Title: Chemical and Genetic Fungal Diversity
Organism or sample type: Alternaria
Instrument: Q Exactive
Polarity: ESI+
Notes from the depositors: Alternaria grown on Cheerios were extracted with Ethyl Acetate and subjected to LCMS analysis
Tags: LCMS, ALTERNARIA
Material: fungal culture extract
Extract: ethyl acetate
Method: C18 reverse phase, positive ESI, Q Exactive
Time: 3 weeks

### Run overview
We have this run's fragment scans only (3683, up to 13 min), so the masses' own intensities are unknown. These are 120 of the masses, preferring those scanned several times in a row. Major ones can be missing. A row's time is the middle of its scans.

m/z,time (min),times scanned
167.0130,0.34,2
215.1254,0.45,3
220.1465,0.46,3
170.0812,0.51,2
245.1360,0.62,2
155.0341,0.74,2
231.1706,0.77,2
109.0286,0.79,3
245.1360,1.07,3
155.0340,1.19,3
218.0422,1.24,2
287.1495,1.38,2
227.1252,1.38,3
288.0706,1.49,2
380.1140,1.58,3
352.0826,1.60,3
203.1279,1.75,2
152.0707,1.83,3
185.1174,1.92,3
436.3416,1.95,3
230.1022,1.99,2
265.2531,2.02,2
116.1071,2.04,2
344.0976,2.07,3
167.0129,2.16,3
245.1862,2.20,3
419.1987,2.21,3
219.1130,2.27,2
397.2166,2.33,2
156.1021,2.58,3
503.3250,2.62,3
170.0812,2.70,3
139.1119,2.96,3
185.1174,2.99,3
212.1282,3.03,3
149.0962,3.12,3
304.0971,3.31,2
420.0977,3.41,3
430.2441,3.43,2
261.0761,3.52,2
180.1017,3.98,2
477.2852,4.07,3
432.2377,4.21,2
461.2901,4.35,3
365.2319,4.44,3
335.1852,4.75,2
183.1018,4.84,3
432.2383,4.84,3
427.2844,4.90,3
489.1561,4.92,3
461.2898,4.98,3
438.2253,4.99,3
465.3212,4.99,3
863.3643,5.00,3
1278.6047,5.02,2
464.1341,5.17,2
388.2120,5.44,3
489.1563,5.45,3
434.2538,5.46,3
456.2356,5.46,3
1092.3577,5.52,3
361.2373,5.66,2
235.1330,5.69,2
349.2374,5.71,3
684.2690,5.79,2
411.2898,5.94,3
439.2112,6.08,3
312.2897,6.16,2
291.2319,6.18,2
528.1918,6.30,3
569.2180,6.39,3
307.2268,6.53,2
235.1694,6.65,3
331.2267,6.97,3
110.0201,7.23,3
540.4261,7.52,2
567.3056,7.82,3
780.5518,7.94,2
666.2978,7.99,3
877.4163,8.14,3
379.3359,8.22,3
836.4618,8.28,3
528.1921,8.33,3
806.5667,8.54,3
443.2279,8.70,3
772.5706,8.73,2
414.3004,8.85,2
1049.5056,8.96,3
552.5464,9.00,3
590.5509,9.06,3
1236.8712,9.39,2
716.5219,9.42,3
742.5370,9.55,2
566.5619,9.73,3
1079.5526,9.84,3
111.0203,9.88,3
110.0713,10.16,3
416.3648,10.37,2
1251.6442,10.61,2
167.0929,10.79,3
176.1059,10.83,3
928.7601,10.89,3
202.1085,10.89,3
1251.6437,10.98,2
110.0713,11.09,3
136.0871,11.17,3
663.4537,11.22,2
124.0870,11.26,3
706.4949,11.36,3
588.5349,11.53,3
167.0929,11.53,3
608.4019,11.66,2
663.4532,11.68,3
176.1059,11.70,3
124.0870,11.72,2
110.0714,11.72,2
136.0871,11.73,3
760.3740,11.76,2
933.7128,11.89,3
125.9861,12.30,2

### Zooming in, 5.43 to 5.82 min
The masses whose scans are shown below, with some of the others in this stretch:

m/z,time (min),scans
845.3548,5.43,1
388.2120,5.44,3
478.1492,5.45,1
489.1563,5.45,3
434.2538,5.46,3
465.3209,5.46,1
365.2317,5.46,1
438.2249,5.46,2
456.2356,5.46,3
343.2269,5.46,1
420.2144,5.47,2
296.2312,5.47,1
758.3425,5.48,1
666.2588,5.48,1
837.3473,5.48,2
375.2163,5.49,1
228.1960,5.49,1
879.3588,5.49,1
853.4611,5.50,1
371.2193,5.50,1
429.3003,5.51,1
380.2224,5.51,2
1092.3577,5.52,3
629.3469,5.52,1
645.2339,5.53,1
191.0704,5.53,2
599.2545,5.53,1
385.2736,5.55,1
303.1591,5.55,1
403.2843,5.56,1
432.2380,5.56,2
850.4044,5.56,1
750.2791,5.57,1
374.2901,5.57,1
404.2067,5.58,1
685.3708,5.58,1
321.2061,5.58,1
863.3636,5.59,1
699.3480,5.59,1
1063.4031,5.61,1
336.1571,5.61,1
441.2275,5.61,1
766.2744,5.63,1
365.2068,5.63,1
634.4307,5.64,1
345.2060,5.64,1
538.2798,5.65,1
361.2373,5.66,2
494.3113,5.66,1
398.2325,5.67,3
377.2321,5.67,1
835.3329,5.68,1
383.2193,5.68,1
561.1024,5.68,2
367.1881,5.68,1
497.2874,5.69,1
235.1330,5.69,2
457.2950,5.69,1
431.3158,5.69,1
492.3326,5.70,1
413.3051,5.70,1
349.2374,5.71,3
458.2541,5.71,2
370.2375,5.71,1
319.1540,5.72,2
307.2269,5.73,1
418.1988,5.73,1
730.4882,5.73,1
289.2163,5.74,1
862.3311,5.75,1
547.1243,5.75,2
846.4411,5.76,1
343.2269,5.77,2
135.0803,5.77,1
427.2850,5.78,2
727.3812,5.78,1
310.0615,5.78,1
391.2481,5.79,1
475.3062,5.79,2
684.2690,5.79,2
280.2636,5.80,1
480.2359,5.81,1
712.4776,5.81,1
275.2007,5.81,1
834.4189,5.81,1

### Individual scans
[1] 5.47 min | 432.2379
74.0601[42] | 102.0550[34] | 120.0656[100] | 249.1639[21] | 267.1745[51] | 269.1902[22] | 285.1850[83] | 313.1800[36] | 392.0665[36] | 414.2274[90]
The ion is C24H34NO6+.
Peaks:
- 74.0601: C3H8NO+
- 102.0550: C4H8NO2+
- 120.0656: C4H10NO3+
- 249.1639: C19H21+
- 267.1745: C19H23O+
- 269.1902: C19H25O+
- 285.1850: C19H25O2+
- 313.1800: C20H25O3+
- 414.2274: C24H32NO5+ (loss of H2O)

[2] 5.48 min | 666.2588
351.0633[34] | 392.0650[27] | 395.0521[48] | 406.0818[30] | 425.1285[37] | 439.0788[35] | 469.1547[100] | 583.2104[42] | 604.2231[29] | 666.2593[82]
Unassigned.

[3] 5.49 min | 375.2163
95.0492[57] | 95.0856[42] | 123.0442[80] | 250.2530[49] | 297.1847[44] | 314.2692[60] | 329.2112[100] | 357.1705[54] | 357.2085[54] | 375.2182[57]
C22H31O5+; most likely C22H30O5 as [M+H]+. No structure assigned.
Peaks:
- 95.0492: C6H7O+
- 95.0856: C7H11+
- 123.0442: C7H7O2+
- 297.1847: C20H25O2+ (loss of C2H6O3)
- 329.2112: C21H29O3+ (loss of CH2O2)
- 375.2182: C22H31O5+ precursor

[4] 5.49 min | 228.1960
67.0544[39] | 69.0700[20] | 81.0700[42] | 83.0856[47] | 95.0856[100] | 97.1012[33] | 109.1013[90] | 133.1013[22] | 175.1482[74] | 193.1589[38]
The ion is C13H26NO2+. Class: Fatty Acyls.
Peaks:
- 67.0544: C5H7+
- 69.0700: C5H9+
- 81.0700: C6H9+
- 83.0856: C6H11+
- 95.0856: C7H11+
- 97.1012: C7H13+
- 109.1013: C8H13+
- 133.1013: C10H13+
- 175.1482: C13H19+ (loss of 2 H2O + NH3)
- 193.1589: C13H21O+ (loss of H2O + NH3)

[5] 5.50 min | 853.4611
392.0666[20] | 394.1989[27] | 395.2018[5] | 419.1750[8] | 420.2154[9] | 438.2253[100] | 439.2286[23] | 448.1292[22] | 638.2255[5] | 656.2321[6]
Best ion formula, uncertain: C48H66N2NaO10+. This ion alone may not settle the call.
Peaks:
- 392.0666: C23H13NaO5+•
- 394.1989: C22H29NNaO4+
- 419.1750: C28H23N2O2+
- 420.2154: C24H31NNaO4+
- 438.2253: C24H33NNaO5+

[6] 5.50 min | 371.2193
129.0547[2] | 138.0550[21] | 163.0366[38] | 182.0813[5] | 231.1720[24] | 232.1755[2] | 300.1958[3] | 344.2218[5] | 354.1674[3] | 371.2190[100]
C21H32NaO4+; most likely C21H32O4 as [M+Na]+. No structure assigned. A better scan would help confirm this.
Peaks:
- 129.0547: C6H9O3+
- 163.0366: C7H8NaO3+
- 231.1720: C14H24NaO+
- 371.2190: C21H32NaO4+ precursor

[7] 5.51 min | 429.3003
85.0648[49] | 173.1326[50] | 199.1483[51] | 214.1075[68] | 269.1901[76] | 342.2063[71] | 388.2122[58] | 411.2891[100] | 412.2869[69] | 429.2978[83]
The ion is C27H41O4+.
Peaks:
- 85.0648: C5H9O+
- 173.1326: C13H17+
- 199.1483: C15H19+
- 269.1901: C19H25O+
- 411.2891: C27H39O3+ (loss of H2O)
- 429.2978: C27H41O4+ precursor

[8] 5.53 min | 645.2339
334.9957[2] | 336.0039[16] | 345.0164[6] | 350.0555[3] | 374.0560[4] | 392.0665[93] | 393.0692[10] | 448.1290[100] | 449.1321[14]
Best ion formula, uncertain: C33H39O13+. The selected precursor is its M+2 isotope peak.

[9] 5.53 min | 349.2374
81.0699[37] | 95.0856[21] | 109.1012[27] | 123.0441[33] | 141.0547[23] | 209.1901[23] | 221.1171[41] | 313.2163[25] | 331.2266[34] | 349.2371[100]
C21H33O4+; most likely C21H32O4 as [M+H]+. No structure assigned.
Peaks:
- 81.0699: C6H9+
- 95.0856: C7H11+
- 109.1012: C8H13+
- 123.0441: C7H7O2+
- 141.0547: C7H9O3+
- 209.1901: C14H25O+
- 221.1171: C13H17O3+
- 313.2163: C21H29O2+ (loss of 2 H2O)
- 331.2266: C21H31O3+ (loss of H2O)
- 349.2371: C21H33O4+ precursor

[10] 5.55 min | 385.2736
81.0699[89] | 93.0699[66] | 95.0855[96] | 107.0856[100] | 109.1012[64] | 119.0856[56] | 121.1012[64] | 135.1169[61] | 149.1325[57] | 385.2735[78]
The ion is C25H37O3+.
Peaks:
- 81.0699: C6H9+
- 93.0699: C7H9+
- 95.0855: C7H11+
- 107.0856: C8H11+
- 109.1012: C8H13+
- 119.0856: C9H11+
- 121.1012: C9H13+
- 135.1169: C10H15+
- 149.1325: C11H17+
- 385.2735: C25H37O3+ precursor

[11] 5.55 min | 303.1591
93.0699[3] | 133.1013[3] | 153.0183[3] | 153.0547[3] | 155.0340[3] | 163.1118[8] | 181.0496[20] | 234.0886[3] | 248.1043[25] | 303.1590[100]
The ion is C18H23O4+.
Peaks:
- 93.0699: C7H9+
- 133.1013: C10H13+
- 153.0183: C7H5O4+
- 153.0547: C8H9O3+
- 155.0340: C7H7O4+
- 163.1118: C11H15O+
- 181.0496: C9H9O4+
- 234.0886: C13H14O4+•
- 248.1043: C14H16O4+•
- 303.1590: C18H23O4+ precursor

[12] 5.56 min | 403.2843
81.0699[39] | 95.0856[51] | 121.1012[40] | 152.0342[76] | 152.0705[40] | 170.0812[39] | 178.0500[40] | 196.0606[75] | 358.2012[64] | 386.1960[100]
The ion is C25H39O4+.
Peaks:
- 81.0699: C6H9+
- 95.0856: C7H11+
- 121.1012: C9H13+

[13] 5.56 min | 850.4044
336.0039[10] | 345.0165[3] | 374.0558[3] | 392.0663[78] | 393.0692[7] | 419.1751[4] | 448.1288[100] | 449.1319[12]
Best ion formula, uncertain: C46H60NO14+. This ion alone may not settle the call.

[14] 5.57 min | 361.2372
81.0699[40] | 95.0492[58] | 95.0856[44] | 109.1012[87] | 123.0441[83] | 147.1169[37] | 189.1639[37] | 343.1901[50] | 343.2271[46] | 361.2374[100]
The ion is C22H33O4+.
Peaks:
- 81.0699: C6H9+
- 95.0492: C6H7O+
- 95.0856: C7H11+
- 109.1012: C8H13+
- 123.0441: C7H7O2+
- 147.1169: C11H15+
- 189.1639: C14H21+
- 343.2271: C22H31O3+ (loss of H2O)
- 361.2374: C22H33O4+ precursor

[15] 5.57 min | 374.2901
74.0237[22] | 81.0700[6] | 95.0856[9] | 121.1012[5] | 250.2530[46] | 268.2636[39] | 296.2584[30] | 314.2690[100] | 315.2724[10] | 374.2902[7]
C20H40NO5+; most likely C20H39NO5 as [M+H]+. No structure assigned.
Possible structures for C20H39NO5 [M+H]+ (probability):
- CCCCCCCCCCCCCC(CC(O)C(N)C(=O)O)OC(C)=O (in silico) 0.12
- none of these 0.88
Peaks:
- 74.0237: C2H4NO2+
- 81.0700: C6H9+
- 95.0856: C7H11+
- 121.1012: C9H13+
- 250.2530: C17H32N+
- 268.2636: C17H34NO+
- 296.2584: C18H34NO2+ (loss of C2H6O3)
- 314.2690: C18H36NO3+ (loss of C2H4O2)
- 374.2902: C20H40NO5+ precursor

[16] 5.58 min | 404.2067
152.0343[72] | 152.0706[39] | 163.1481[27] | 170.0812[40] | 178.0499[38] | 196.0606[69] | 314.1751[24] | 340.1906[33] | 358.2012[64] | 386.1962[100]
C22H30NO6+; most likely C22H29NO6 as [M+H]+. No structure assigned.
Peaks:
- 152.0343: C7H6NO3+
- 152.0706: C8H10NO2+
- 163.1481: C12H19+
- 170.0812: C8H12NO3+
- 178.0499: C9H8NO3+
- 196.0606: C9H10NO4+
- 314.1751: C19H24NO3+ (loss of C3H6O3)
- 340.1906: C21H26NO3+ (loss of CH2O2 + H2O)
- 358.2012: C21H28NO4+ (loss of CH2O2)
- 386.1962: C22H28NO5+ (loss of H2O)

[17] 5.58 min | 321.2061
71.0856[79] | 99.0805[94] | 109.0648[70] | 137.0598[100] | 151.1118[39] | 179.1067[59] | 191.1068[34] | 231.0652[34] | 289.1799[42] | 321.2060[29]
The ion is C19H29O4+.
Peaks:
- 71.0856: C5H11+
- 99.0805: C6H11O+
- 109.0648: C7H9O+
- 137.0598: C8H9O2+
- 151.1118: C10H15O+
- 179.1067: C11H15O2+
- 191.1068: C12H15O2+
- 289.1799: C18H25O3+ (loss of CH4O)
- 321.2060: C19H29O4+ precursor

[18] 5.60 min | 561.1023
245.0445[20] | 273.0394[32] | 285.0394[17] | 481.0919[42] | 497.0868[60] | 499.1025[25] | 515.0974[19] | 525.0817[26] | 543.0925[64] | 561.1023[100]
The ion is C29H21O12+.
Peaks:
- 245.0445: C13H9O5+
- 273.0394: C14H9O6+
- 285.0394: C15H9O6+
- 481.0919: C28H17O8+ (loss of CH4O4)
- 497.0868: C28H17O9+ (loss of CH2O2 + H2O)
- 499.1025: C28H19O9+ (loss of CH2O3)
- 515.0974: C28H19O10+ (loss of CH2O2)
- 525.0817: C29H17O10+ (loss of 2 H2O)
- 543.0925: C29H19O11+ (loss of H2O)
- 561.1023: C29H21O12+ precursor

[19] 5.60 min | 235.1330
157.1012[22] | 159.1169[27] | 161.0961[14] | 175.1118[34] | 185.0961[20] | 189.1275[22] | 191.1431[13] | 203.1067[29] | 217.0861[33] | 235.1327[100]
The ion is C14H19O3+.
Peaks:
- 157.1012: C12H13+ (loss of C2H6O3)
- 159.1169: C12H15+ (loss of C2H4O3)
- 161.0961: C11H13O+ (loss of C3H6O2)
- 175.1118: C12H15O+ (loss of C2H4O2)
- 185.0961: C13H13O+
- 189.1275: C13H17O+ (loss of CH2O2)
- 191.1431: C13H19O+ (loss of CO2)
- 203.1067: C13H15O2+ (loss of CH4O)
- 235.1327: C14H19O3+ precursor

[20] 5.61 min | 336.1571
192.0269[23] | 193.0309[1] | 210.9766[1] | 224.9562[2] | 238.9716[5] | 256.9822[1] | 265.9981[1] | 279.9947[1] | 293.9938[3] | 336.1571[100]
The ion is C19H23NNaO3+. This ion alone may not settle the call.

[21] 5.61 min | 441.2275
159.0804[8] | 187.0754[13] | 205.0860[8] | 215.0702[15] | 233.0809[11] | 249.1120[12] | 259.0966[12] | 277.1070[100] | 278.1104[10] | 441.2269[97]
The ion is C26H33O6+.
Peaks:
- 159.0804: C11H11O+
- 187.0754: C12H11O2+
- 205.0860: C12H13O3+
- 215.0702: C13H11O3+
- 233.0809: C13H13O4+
- 249.1120: C14H17O4+
- 259.0966: C15H15O4+
- 277.1070: C15H17O5+
- 441.2269: C26H33O6+ precursor

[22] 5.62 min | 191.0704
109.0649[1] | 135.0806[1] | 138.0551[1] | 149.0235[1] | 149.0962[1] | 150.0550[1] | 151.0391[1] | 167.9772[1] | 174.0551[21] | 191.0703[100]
Probably not a sample metabolite as such: calcium adduct ion, CaC5H15N2O3+.

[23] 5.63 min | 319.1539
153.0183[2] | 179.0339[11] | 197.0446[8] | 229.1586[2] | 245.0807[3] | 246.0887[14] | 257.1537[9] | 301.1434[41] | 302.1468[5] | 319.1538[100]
C18H23O5+; most likely C18H22O5 as [M+H]+. No structure assigned.
Peaks:
- 153.0183: C7H5O4+
- 179.0339: C9H7O4+
- 197.0446: C9H9O5+
- 229.1586: C16H21O+ (loss of C2H2O4)
- 245.0807: C14H13O4+ (loss of C4H10O)
- 246.0887: C14H14O4+•
- 257.1537: C17H21O2+ (loss of CH2O3)
- 301.1434: C18H21O4+ (loss of H2O)
- 319.1538: C18H23O5+ precursor

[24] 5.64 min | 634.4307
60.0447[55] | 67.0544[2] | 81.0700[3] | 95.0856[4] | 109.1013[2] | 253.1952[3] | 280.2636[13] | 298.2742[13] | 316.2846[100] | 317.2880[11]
Candidate ion formulas, none certain: C36H60NO8+ 0.75. Under C36H60NO8+: assigned ions: 316.2846 C18H38NO3+, 298.2742 C18H36NO2+, 280.2636 C18H34NO+, 95.0856 C7H11+, 60.0447 C2H6NO+.

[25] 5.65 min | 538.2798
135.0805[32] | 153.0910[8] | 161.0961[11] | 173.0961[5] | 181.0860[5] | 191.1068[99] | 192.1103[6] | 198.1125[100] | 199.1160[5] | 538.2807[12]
Candidate ion formulas, none certain: C31H40NO7+ 0.80. Under C31H40NO7+: peaks explained: 198.1125 C10H16NO3+, 191.1068 C12H15O2+, 181.0860 C10H13O3+, 173.0961 C12H13O+, 161.0961 C11H13O+, 153.0910 C9H13O2+, 135.0805 C9H11O+.

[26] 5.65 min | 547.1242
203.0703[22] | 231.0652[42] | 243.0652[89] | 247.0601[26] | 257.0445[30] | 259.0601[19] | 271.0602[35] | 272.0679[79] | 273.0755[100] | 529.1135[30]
C29H23O11+; most likely C29H22O11 as [M+H]+. No structure assigned.
Peaks:
- 203.0703: C12H11O3+
- 231.0652: C13H11O4+
- 243.0652: C14H11O4+
- 247.0601: C13H11O5+
- 257.0445: C14H9O5+
- 259.0601: C14H11O5+
- 271.0602: C15H11O5+
- 272.0679: C15H12O5+•
- 273.0755: C15H13O5+
- 529.1135: C29H21O10+ (loss of H2O)

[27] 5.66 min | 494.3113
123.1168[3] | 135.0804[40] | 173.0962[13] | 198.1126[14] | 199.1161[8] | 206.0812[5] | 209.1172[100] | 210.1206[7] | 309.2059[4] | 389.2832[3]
[M+NH4]+ of C27H40O7, probably CCCCOCCOCC(O)COc1ccc(C(C)(C)c2ccc(OCC(O)CO)cc2)cc1.
Possible structures for C27H40O7 [M+NH4]+ (probability):
- CCCCOCCOCC(O)COc1ccc(C(C)(C)c2ccc(OCC(O)CO)cc2)cc1 0.76
- none of these 0.24
Peaks:
- 135.0804: C9H11O+
- 173.0962: C12H13O+
- 198.1126: C10H16NO3+
- 206.0812: C11H12NO3+
- 209.1172: C12H17O3+ (piece *C(C)(C)c1ccc(OCC(O)CO)cc1)

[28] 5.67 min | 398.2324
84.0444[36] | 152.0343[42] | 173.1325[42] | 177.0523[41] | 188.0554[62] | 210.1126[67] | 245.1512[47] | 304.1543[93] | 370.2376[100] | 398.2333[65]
C24H32NO4+; most likely C24H31NO4 as [M+H]+. No structure assigned.
Possible structures for C24H31NO4 [M+H]+ (probability):
- Altercrasin E, CC=CC1C=C2C=CC3CC(C)CCC3C2(C)C(=O)C12C(=O)NC(C(C)O)C2=O 0.10
- CC=CC=CC1C=CC2CC(C)C=CC2C1(C)C(O)=C1C(=O)NC(C(C)O)C1=O (in silico) 0.10
- none of these 0.80
Peaks:
- 84.0444: C4H6NO+
- 152.0343: C7H6NO3+
- 173.1325: C13H17+
- 210.1126: C11H16NO3+
- 304.1543: C17H22NO4+ (loss of C7H10)
- 370.2376: C23H32NO3+ (loss of CO)
- 398.2333: C24H32NO4+ precursor

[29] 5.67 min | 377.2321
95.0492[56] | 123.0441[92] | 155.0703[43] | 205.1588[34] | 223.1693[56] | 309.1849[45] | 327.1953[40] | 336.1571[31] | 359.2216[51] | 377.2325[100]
The ion is C22H33O5+. Class: Prenol lipids.
Peaks:
- 95.0492: C6H7O+
- 123.0441: C7H7O2+
- 155.0703: C8H11O3+
- 205.1588: C14H21O+
- 223.1693: C14H23O2+
- 309.1849: C21H25O2+
- 327.1953: C21H27O3+
- 359.2216: C22H31O4+ (loss of H2O)
- 377.2325: C22H33O5+ precursor

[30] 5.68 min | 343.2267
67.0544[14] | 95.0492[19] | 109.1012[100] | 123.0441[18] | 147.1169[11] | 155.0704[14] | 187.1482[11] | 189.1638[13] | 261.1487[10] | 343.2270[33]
The ion is C22H31O3+. Class: Prenol lipids.
Peaks:
- 67.0544: C5H7+
- 95.0492: C6H7O+
- 109.1012: C8H13+
- 123.0441: C7H7O2+
- 147.1169: C11H15+
- 155.0704: C8H11O3+
- 187.1482: C14H19+
- 189.1638: C14H21+
- 261.1487: C16H21O3+ (loss of C6H10)
- 343.2270: C22H31O3+ precursor

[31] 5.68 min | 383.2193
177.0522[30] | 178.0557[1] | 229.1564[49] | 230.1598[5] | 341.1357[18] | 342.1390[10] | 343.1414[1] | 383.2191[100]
C22H32NaO4+; most likely C22H32O4 as [M+Na]+. No structure assigned.
Possible structures for C22H32O4 [M+Na]+ (probability):
- Tricycloalternarene 10b, COC1CCC2=C(CC3C(C(C)CCC=C(C)CO)=CCC3(C)O2)C1=O 0.10
- none of these 0.90
Peaks:
- 177.0522: C8H10NaO3+
- 229.1564: C14H22NaO+
- 383.2191: C22H32NaO4+ precursor

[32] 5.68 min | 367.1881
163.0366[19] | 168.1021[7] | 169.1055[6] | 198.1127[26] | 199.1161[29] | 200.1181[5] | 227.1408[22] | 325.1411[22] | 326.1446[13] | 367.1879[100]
Best ion formula, uncertain: C21H28NaO4+.

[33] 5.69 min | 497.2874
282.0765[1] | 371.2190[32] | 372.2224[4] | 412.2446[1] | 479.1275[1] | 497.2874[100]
C28H42NaO6+; most likely C28H42O6 as [M+Na]+. No structure assigned.
Peaks:
- 371.2190: C21H32NaO4+
- 497.2874: C28H42NaO6+ precursor

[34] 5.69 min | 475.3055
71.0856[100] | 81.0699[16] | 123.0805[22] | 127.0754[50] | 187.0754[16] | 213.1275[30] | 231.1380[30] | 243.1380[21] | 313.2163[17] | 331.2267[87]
The ion is C28H43O6+.
Peaks:
- 71.0856: C5H11+
- 81.0699: C6H9+
- 123.0805: C8H11O+
- 127.0754: C7H11O2+
- 187.0754: C12H11O2+
- 213.1275: C15H17O+
- 231.1380: C15H19O2+
- 243.1380: C16H19O2+
- 313.2163: C21H29O2+
- 331.2267: C21H31O3+

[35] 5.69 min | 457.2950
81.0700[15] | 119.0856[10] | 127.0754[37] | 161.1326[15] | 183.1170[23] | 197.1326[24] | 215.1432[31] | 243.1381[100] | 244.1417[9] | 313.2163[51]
The ion is C28H41O5+.
Peaks:
- 81.0700: C6H9+
- 119.0856: C9H11+
- 127.0754: C7H11O2+
- 161.1326: C12H17+
- 183.1170: C14H15+
- 197.1326: C15H17+
- 215.1432: C15H19O+
- 243.1381: C16H19O2+
- 313.2163: C21H29O2+

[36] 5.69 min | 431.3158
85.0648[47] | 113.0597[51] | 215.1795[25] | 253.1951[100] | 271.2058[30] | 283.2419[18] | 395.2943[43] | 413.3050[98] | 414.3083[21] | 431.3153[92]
Best ion formula, uncertain: C27H43O4+. Class: Steroids and steroid derivatives.
Peaks:
- 85.0648: C5H9O+
- 113.0597: C6H9O2+
- 215.1795: C16H23+
- 253.1951: C19H25+
- 271.2058: C19H27O+
- 283.2419: C21H31+
- 395.2943: C27H39O2+ (loss of 2 H2O)
- 413.3050: C27H41O3+ (loss of H2O)
- 431.3153: C27H43O4+ precursor

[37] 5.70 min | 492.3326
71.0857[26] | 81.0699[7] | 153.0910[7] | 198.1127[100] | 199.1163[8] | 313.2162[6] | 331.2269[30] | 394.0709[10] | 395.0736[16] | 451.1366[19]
Elutes with scan 33, and together they fit one molecule, C28H42O6, as [M+Na]+ there and [M+NH4]+ here. That would make the ion C28H46NO6+.
Peaks:
- 71.0857: C5H11+
- 81.0699: C6H9+
- 153.0910: C9H13O2+
- 198.1127: C10H16NO3+
- 313.2162: C21H29O2+
- 331.2269: C21H31O3+

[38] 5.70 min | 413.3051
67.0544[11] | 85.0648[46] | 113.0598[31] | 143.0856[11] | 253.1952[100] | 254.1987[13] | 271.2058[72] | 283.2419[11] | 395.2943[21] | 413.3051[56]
The ion is C27H41O3+. Class: Steroids and steroid derivatives.
Peaks:
- 67.0544: C5H7+
- 85.0648: C5H9O+
- 113.0598: C6H9O2+
- 143.0856: C11H11+
- 253.1952: C19H25+
- 271.2058: C19H27O+
- 283.2419: C21H31+
- 395.2943: C27H39O2+ (loss of H2O)
- 413.3051: C27H41O3+ precursor

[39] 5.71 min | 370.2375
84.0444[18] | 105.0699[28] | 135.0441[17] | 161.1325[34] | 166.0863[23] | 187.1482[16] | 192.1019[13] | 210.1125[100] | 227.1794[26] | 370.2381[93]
The ion is C23H32NO3+.
Peaks:
- 84.0444: C4H6NO+
- 105.0699: C8H9+
- 135.0441: C8H7O2+
- 161.1325: C12H17+
- 166.0863: C9H12NO2+
- 187.1482: C14H19+
- 192.1019: C11H14NO2+
- 210.1125: C11H16NO3+
- 227.1794: C17H23+
- 370.2381: C23H32NO3+ precursor

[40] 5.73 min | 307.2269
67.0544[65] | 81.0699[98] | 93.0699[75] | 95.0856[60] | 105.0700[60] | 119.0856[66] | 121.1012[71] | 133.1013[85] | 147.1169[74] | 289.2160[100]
The ion is C19H31O3+.
Peaks:
- 67.0544: C5H7+
- 81.0699: C6H9+
- 93.0699: C7H9+
- 95.0856: C7H11+
- 105.0700: C8H9+
- 119.0856: C9H11+
- 121.1012: C9H13+
- 133.1013: C10H13+
- 147.1169: C11H15+
- 289.2160: C19H29O2+ (loss of H2O)

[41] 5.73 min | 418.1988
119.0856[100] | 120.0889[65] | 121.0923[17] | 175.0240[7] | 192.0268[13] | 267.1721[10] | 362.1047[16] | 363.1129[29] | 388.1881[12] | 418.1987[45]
Best ion formula, uncertain: C24H29NNaO4+. This ion alone may not settle the call.
Peaks:
- 119.0856: C9H11+
- 192.0268: C7H7NNaO4+
- 267.1721: C17H24NaO+
- 388.1881: C23H27NNaO3+ (loss of CH2O)
- 418.1987: C24H29NNaO4+ precursor

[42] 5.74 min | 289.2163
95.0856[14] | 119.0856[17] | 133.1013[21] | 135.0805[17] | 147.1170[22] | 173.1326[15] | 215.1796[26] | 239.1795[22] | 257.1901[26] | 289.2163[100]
The ion is C19H29O2+.
Peaks:
- 95.0856: C7H11+
- 119.0856: C9H11+
- 133.1013: C10H13+
- 135.0805: C9H11O+
- 147.1170: C11H15+
- 173.1326: C13H17+
- 215.1796: C16H23+ (loss of C3H6O2)
- 239.1795: C18H23+
- 257.1901: C18H25O+ (loss of CH4O)
- 289.2163: C19H29O2+ precursor

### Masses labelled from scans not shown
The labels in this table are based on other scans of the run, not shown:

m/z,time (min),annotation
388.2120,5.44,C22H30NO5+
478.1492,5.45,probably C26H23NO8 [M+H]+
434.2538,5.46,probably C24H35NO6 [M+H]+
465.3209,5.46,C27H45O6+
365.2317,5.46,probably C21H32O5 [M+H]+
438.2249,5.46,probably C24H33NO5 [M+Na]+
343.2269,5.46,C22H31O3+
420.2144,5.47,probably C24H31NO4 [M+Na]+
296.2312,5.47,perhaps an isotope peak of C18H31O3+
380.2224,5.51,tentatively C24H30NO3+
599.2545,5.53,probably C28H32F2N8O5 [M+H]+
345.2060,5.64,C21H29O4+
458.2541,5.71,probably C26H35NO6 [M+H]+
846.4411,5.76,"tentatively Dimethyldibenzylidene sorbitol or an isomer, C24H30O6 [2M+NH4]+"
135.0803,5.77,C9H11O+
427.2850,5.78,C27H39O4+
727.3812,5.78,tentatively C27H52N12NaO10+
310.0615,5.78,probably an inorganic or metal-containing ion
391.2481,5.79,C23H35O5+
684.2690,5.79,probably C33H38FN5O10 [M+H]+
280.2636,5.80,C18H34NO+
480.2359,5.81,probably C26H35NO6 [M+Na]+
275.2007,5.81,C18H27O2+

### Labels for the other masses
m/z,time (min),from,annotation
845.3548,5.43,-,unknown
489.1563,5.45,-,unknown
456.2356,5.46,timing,probably [M+Na]+ of the molecule that gives 434.2538 (C24H35NO6)
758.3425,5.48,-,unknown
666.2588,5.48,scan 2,unknown
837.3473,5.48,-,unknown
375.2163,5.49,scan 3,probably C22H30O5 [M+H]+
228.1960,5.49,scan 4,C13H26NO2+
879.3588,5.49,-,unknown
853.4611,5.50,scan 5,tentatively C48H66N2NaO10+
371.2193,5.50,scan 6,probably C21H32O4 [M+Na]+
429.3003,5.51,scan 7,C27H41O4+
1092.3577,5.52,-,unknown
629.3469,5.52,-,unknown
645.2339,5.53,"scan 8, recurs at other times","perhaps an isotope peak of C33H39O13+ (perhaps background, or a peak's tail)"
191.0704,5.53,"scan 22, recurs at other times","probably a calcium adduct ion (perhaps background, or a peak's tail)"
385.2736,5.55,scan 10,C25H37O3+
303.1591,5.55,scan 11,C18H23O4+
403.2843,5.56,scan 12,C25H39O4+
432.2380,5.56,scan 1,C24H34NO6+
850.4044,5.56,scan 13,tentatively C46H60NO14+
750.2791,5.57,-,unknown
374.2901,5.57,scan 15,probably C20H39NO5 [M+H]+
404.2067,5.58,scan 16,probably C22H29NO6 [M+H]+
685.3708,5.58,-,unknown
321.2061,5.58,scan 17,C19H29O4+
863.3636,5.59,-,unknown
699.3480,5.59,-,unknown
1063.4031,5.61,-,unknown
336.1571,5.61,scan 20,probably C19H23NNaO3+
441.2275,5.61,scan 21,C26H33O6+
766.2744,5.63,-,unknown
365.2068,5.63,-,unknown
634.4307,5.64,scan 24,unknown
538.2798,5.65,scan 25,unknown
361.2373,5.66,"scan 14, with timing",probably [M+H]+ of the molecule that gives 383.2193 (C22H32O4)
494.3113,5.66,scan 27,"likely CCCCOCCOCC(O)COc1ccc(C(C)(C)c2ccc(OCC(O)CO)cc2)cc1, C27H40O7 [M+NH4]+, usually a lab contaminant"
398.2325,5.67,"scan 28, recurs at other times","probably C24H31NO4 [M+H]+ (perhaps background, or a peak's tail)"
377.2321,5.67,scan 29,C22H33O5+
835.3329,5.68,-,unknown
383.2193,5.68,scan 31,probably C22H32O4 [M+Na]+
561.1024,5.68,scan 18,C29H21O12+
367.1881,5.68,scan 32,tentatively C21H28NaO4+
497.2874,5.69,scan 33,probably C28H42O6 [M+Na]+
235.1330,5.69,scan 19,C14H19O3+
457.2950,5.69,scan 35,C28H41O5+
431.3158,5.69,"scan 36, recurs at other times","tentatively C27H43O4+ (perhaps background, or a peak's tail)"
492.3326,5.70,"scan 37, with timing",probably [M+NH4]+ of the molecule that gives 497.2874 (C28H42O6)
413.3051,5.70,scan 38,C27H41O3+
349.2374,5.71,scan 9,probably C21H32O4 [M+H]+
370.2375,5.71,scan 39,C23H32NO3+
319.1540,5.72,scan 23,probably C18H22O5 [M+H]+
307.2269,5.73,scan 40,C19H31O3+
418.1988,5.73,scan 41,tentatively C24H29NNaO4+
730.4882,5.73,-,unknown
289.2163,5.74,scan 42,C19H29O2+
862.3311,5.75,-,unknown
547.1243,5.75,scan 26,probably C29H22O11 [M+H]+
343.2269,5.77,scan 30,C22H31O3+
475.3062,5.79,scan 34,C28H43O6+
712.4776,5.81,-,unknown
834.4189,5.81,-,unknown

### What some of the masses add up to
- At 5.46 min, 2 masses probably come from one molecule, C24H35NO6: 434.2538 [M+H]+ and 456.2356 [M+Na]+.
- At 5.68 min, 2 masses probably come from one molecule, C22H32O4: 383.2193 [M+Na]+ and 361.2373 [M+H]+.
- At 5.69 min, 2 masses probably come from one molecule, C28H42O6: 497.2874 [M+Na]+ and 492.3326 [M+NH4]+.